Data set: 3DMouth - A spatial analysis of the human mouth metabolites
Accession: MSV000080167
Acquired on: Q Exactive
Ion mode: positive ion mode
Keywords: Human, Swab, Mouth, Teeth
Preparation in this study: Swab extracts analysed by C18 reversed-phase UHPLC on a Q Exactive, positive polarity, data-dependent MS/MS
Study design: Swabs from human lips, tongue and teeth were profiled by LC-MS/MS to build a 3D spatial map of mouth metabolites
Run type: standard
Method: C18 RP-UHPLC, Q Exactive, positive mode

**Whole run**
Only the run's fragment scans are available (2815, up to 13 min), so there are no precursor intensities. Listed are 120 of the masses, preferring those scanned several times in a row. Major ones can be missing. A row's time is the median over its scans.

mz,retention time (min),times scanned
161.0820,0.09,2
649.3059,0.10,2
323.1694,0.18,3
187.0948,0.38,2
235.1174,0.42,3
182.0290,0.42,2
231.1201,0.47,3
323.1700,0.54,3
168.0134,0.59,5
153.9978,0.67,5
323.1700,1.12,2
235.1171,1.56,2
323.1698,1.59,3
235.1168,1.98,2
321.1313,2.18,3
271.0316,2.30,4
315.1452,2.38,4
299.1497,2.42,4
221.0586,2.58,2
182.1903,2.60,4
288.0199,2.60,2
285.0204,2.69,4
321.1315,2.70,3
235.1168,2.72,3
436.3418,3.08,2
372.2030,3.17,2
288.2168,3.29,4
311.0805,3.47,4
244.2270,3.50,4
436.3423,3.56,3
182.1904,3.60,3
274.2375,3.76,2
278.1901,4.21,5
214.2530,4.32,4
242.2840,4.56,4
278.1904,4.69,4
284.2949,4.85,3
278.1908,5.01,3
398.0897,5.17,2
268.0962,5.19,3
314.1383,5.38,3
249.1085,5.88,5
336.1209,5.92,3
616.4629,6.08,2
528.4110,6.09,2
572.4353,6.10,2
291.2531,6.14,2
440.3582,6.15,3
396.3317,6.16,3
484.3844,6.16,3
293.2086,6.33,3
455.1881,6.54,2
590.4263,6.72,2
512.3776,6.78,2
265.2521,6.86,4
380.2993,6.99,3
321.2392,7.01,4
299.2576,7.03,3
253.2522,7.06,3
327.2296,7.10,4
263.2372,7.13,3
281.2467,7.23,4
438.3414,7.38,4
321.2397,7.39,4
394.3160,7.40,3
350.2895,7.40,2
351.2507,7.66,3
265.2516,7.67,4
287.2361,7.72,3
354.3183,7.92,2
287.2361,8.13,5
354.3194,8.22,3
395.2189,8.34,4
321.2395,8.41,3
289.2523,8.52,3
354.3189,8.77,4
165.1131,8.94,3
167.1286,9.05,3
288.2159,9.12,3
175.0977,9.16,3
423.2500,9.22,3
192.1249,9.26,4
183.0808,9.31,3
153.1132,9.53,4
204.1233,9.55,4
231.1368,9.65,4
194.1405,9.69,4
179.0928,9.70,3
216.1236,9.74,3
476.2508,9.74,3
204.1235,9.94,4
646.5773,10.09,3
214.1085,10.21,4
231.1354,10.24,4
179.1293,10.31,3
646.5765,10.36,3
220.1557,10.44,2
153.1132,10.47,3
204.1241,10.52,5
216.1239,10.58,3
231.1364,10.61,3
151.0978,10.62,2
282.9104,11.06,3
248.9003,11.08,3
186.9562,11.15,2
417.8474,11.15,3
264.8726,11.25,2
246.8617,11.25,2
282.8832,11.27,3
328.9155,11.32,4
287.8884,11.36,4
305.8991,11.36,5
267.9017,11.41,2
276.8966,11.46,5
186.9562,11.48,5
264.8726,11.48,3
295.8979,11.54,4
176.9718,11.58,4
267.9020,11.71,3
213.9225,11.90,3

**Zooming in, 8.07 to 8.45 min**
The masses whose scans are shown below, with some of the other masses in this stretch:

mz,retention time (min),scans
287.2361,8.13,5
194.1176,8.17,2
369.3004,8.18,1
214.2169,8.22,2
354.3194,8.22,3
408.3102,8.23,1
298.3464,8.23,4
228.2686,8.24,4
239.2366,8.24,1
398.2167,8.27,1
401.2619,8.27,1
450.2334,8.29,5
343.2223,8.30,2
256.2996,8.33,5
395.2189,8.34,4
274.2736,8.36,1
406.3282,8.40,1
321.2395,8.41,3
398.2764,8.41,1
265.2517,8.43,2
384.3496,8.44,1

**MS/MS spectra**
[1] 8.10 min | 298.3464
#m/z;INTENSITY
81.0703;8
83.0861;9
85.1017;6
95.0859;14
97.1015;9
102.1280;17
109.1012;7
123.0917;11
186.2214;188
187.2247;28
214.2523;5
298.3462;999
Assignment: Ion formula C20H44N+; adduct and structure open. Likely class: Organonitrogen compounds.
Fragment ions:
- m/z 298.3462 C20H44N+ (precursor)
- m/z 186.2214 C12H28N+
- m/z 102.1280 C6H16N+
- m/z 97.1015 C7H13+
- m/z 83.0861 C6H11+

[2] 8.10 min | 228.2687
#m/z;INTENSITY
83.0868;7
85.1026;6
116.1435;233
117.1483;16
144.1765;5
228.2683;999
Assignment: Ion formula C15H34N+; adduct and structure open. Likely class: Organonitrogen compounds.
Fragment ions:
- m/z 228.2683 C15H34N+ (precursor)
- m/z 116.1435 C7H18N+

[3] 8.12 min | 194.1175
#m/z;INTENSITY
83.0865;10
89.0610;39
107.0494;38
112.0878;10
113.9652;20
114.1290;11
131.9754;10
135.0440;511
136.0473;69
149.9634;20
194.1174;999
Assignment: Ion formula C11H16NO2+; adduct and structure open.
Fragment ions:
- m/z 194.1174 C11H16NO2+ (precursor)
- m/z 135.0440 C8H7O2+ (C3H9N lost)
- m/z 107.0494 C7H7O+ (C4H9NO lost)

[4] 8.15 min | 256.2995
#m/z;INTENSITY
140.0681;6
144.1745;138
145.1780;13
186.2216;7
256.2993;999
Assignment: Ion formula C17H38N+; adduct and structure open. Likely class: Organonitrogen compounds.
Fragment ions:
- m/z 256.2993 C17H38N+ (precursor)
- m/z 186.2216 C12H28N+ (C5H10 lost)
- m/z 144.1745 C9H22N+

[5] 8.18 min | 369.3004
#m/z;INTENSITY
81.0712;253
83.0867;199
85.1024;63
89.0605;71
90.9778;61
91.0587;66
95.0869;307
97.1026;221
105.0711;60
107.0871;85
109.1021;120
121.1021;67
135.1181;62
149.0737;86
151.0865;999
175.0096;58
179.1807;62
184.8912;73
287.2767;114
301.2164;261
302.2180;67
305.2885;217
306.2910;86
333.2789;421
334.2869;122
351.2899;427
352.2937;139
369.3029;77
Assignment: Ion formula C22H41O4+; adduct and structure open.
Fragment ions:
- m/z 369.3029 C22H41O4+ (precursor)
- m/z 351.2899 C22H39O3+ (H2O lost)
- m/z 333.2789 C22H37O2+ (2 H2O lost)
- m/z 287.2767 C21H35+
- m/z 179.1807 C13H23+
- m/z 135.1181 C10H15+
- m/z 121.1021 C9H13+
- m/z 109.1021 C8H13+
- m/z 107.0871 C8H11+
- m/z 105.0711 C8H9+
- m/z 97.1026 C7H13+
- m/z 95.0869 C7H11+
- m/z 85.1024 C6H13+
- m/z 83.0867 C6H11+
- m/z 81.0712 C6H9+

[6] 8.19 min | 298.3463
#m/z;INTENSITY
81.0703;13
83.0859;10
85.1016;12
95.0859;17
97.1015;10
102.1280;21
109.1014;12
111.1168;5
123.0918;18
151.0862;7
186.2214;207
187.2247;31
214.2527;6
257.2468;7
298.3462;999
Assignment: Ion formula C20H44N+; adduct and structure open. Likely class: Organonitrogen compounds.
Fragment ions:
- m/z 298.3462 C20H44N+ (precursor)
- m/z 186.2214 C12H28N+
- m/z 102.1280 C6H16N+
- m/z 97.1015 C7H13+
- m/z 85.1016 C6H13+
- m/z 83.0859 C6H11+

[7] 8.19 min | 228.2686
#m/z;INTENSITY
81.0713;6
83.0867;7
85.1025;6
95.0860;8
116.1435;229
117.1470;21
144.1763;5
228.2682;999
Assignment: Ion formula C15H34N+; adduct and structure open. Likely class: Organonitrogen compounds.
Fragment ions:
- m/z 228.2682 C15H34N+ (precursor)
- m/z 116.1435 C7H18N+

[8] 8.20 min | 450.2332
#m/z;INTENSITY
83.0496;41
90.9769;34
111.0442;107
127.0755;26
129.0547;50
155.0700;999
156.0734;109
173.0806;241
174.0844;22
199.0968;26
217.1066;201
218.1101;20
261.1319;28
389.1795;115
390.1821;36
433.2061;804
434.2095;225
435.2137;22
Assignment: Likely 1,4,7,14,17,20-hexaoxacyclohexacosane-8,13,21,26-tetrone, O=C1CCCCC(=O)OCCOCCOC(=O)CCCCC(=O)OCCOCCO1 (C20H32O10, [M+NH4]+). Likely class: Carboxylic acids and derivatives.
Chance of each structure for C20H32O10 [M+NH4]+:
- 1,4,7,14,17,20-hexaoxacyclohexacosane-8,13,21,26-tetrone, O=C1CCCCC(=O)OCCOCCOC(=O)CCCCC(=O)OCCOCCO1: 74%
- not listed: 26%
Fragment ions:
- m/z 433.2061 C20H33O10+ (NH3 lost)
- m/z 389.1795 C18H29O9+ (C2H7NO lost)
- m/z 217.1066 C10H17O5+
- m/z 173.0806 C8H13O4+
- m/z 155.0700 C8H11O3+
- m/z 129.0547 C6H9O3+
- m/z 111.0442 C6H7O2+
- m/z 83.0496 C5H7O+

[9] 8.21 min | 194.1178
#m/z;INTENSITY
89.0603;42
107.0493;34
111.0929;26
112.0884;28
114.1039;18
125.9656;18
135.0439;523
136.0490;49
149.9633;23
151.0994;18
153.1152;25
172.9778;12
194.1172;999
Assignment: Ion formula C11H16NO2+; adduct and structure open.
Fragment ions:
- m/z 194.1172 C11H16NO2+ (precursor)
- m/z 135.0439 C8H7O2+ (C3H9N lost)
- m/z 107.0493 C7H7O+ (C4H9NO lost)

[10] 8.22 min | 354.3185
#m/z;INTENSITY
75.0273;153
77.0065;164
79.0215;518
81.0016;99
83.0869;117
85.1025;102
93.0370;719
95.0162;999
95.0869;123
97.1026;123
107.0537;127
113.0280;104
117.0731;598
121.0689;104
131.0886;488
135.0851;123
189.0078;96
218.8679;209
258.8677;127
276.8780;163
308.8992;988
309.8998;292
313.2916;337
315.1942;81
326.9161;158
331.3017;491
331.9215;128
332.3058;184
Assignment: By mass alone: 97.1026 C7H13+, 95.0869 C7H11+, 85.1025 C6H13+, 83.0869 C6H11+.

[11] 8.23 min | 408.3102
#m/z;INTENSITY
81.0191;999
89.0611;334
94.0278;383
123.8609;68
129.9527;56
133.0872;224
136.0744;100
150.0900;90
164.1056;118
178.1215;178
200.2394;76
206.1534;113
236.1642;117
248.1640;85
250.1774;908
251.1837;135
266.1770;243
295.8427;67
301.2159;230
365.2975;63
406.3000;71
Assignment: Ion formula C24H42NO4+; adduct and structure open. Likely class: Benzene and substituted derivatives. This ion alone may not settle the call.
Fragment ions:
- m/z 266.1770 C15H24NO3+
- m/z 248.1640 C15H22NO2+
- m/z 236.1642 C14H22NO2+
- m/z 206.1534 C13H20NO+
- m/z 200.2394 C13H30N+

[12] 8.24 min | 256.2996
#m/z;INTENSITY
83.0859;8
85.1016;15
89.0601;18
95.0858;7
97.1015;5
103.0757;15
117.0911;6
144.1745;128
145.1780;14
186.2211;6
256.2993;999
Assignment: Ion formula C17H38N+; adduct and structure open. Likely class: Organonitrogen compounds.
Fragment ions:
- m/z 256.2993 C17H38N+ (precursor)
- m/z 186.2211 C12H28N+ (C5H10 lost)
- m/z 144.1745 C9H22N+
- m/z 97.1015 C7H13+
- m/z 85.1016 C6H13+
- m/z 83.0859 C6H11+

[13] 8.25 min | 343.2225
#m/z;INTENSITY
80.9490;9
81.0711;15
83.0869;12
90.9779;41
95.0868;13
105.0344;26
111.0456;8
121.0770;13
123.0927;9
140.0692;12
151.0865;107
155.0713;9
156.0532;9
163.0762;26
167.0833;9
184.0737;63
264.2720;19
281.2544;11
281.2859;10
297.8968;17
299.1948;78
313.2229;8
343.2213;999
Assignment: By mass alone: 123.0927 C7H11N2+, 95.0868 C7H11+, 83.0869 C6H11+, 81.0711 C6H9+.

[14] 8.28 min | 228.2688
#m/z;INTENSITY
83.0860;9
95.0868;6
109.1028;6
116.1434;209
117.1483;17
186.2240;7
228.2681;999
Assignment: Ion formula C15H34N+; adduct and structure open. Likely class: Organonitrogen compounds.
Fragment ions:
- m/z 228.2681 C15H34N+ (precursor)
- m/z 116.1434 C7H18N+
- m/z 83.0860 C6H11+

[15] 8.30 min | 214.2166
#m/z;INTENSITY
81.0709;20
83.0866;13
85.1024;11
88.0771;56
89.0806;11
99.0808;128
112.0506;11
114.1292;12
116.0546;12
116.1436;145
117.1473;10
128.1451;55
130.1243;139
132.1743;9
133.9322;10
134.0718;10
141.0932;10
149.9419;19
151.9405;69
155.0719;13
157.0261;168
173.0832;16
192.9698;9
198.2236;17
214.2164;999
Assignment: C13H28NO+; most likely C13H27NO as [M+H]+. No structure assigned.
Fragment ions:
- m/z 214.2164 C13H28NO+ (precursor)
- m/z 130.1243 C7H16NO+ (C6H12 lost)
- m/z 128.1451 C8H18N+ (C5H10O lost)
- m/z 116.1436 C7H18N+ (C6H10O lost)
- m/z 114.1292 C7H16N+
- m/z 99.0808 C6H11O+
- m/z 88.0771 C4H10NO+
- m/z 85.1024 C6H13+
- m/z 83.0866 C6H11+
- m/z 81.0709 C6H9+

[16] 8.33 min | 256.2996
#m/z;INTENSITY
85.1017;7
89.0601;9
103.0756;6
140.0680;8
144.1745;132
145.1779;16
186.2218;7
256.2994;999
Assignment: Ion formula C17H38N+; adduct and structure open. Likely class: Organonitrogen compounds.
Fragment ions:
- m/z 256.2994 C17H38N+ (precursor)
- m/z 186.2218 C12H28N+ (C5H10 lost)
- m/z 144.1745 C9H22N+
- m/z 85.1017 C6H13+

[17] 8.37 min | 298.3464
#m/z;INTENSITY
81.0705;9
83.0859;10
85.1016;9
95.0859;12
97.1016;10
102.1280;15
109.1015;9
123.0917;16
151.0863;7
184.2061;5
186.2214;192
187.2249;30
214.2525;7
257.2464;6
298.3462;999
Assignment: Ion formula C20H44N+; adduct and structure open. Likely class: Organonitrogen compounds.
Fragment ions:
- m/z 298.3462 C20H44N+ (precursor)
- m/z 186.2214 C12H28N+
- m/z 102.1280 C6H16N+
- m/z 97.1016 C7H13+
- m/z 85.1016 C6H13+
- m/z 83.0859 C6H11+

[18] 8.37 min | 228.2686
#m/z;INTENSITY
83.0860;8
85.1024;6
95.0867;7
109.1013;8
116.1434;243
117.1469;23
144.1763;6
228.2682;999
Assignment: Ion formula C15H34N+; adduct and structure open. Likely class: Organonitrogen compounds.
Fragment ions:
- m/z 228.2682 C15H34N+ (precursor)
- m/z 116.1434 C7H18N+

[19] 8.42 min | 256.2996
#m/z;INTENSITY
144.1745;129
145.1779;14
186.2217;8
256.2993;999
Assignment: Ion formula C17H38N+; adduct and structure open. Likely class: Organonitrogen compounds.
Fragment ions:
- m/z 256.2993 C17H38N+ (precursor)
- m/z 186.2217 C12H28N+ (C5H10 lost)
- m/z 144.1745 C9H22N+

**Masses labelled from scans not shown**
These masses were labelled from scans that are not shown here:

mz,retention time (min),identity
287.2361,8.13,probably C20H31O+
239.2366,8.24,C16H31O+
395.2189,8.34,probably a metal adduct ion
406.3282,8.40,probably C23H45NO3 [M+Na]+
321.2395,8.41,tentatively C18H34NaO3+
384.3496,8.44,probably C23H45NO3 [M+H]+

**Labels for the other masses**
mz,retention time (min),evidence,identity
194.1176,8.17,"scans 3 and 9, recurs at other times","C11H16NO2+ (perhaps background, or a peak's tail)"
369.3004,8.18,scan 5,C22H41O4+
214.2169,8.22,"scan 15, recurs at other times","probably C13H27NO [M+H]+ (perhaps background, or a peak's tail)"
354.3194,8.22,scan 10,unknown
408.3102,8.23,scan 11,probably C24H42NO4+
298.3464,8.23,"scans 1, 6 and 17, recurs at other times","C20H44N+ (perhaps background, or a peak's tail)"
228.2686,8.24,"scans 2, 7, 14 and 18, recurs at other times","C15H34N+ (perhaps background, or a peak's tail)"
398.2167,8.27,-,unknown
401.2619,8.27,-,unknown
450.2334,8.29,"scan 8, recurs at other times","likely 1,4,7,14,17,20-hexaoxacyclohexacosane-8,13,21,26-tetrone, C20H32O10 [M+NH4]+, usually a lab contaminant (perhaps background, or a peak's tail)"
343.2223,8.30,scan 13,unknown
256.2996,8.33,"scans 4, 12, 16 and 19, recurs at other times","C17H38N+ (perhaps background, or a peak's tail)"
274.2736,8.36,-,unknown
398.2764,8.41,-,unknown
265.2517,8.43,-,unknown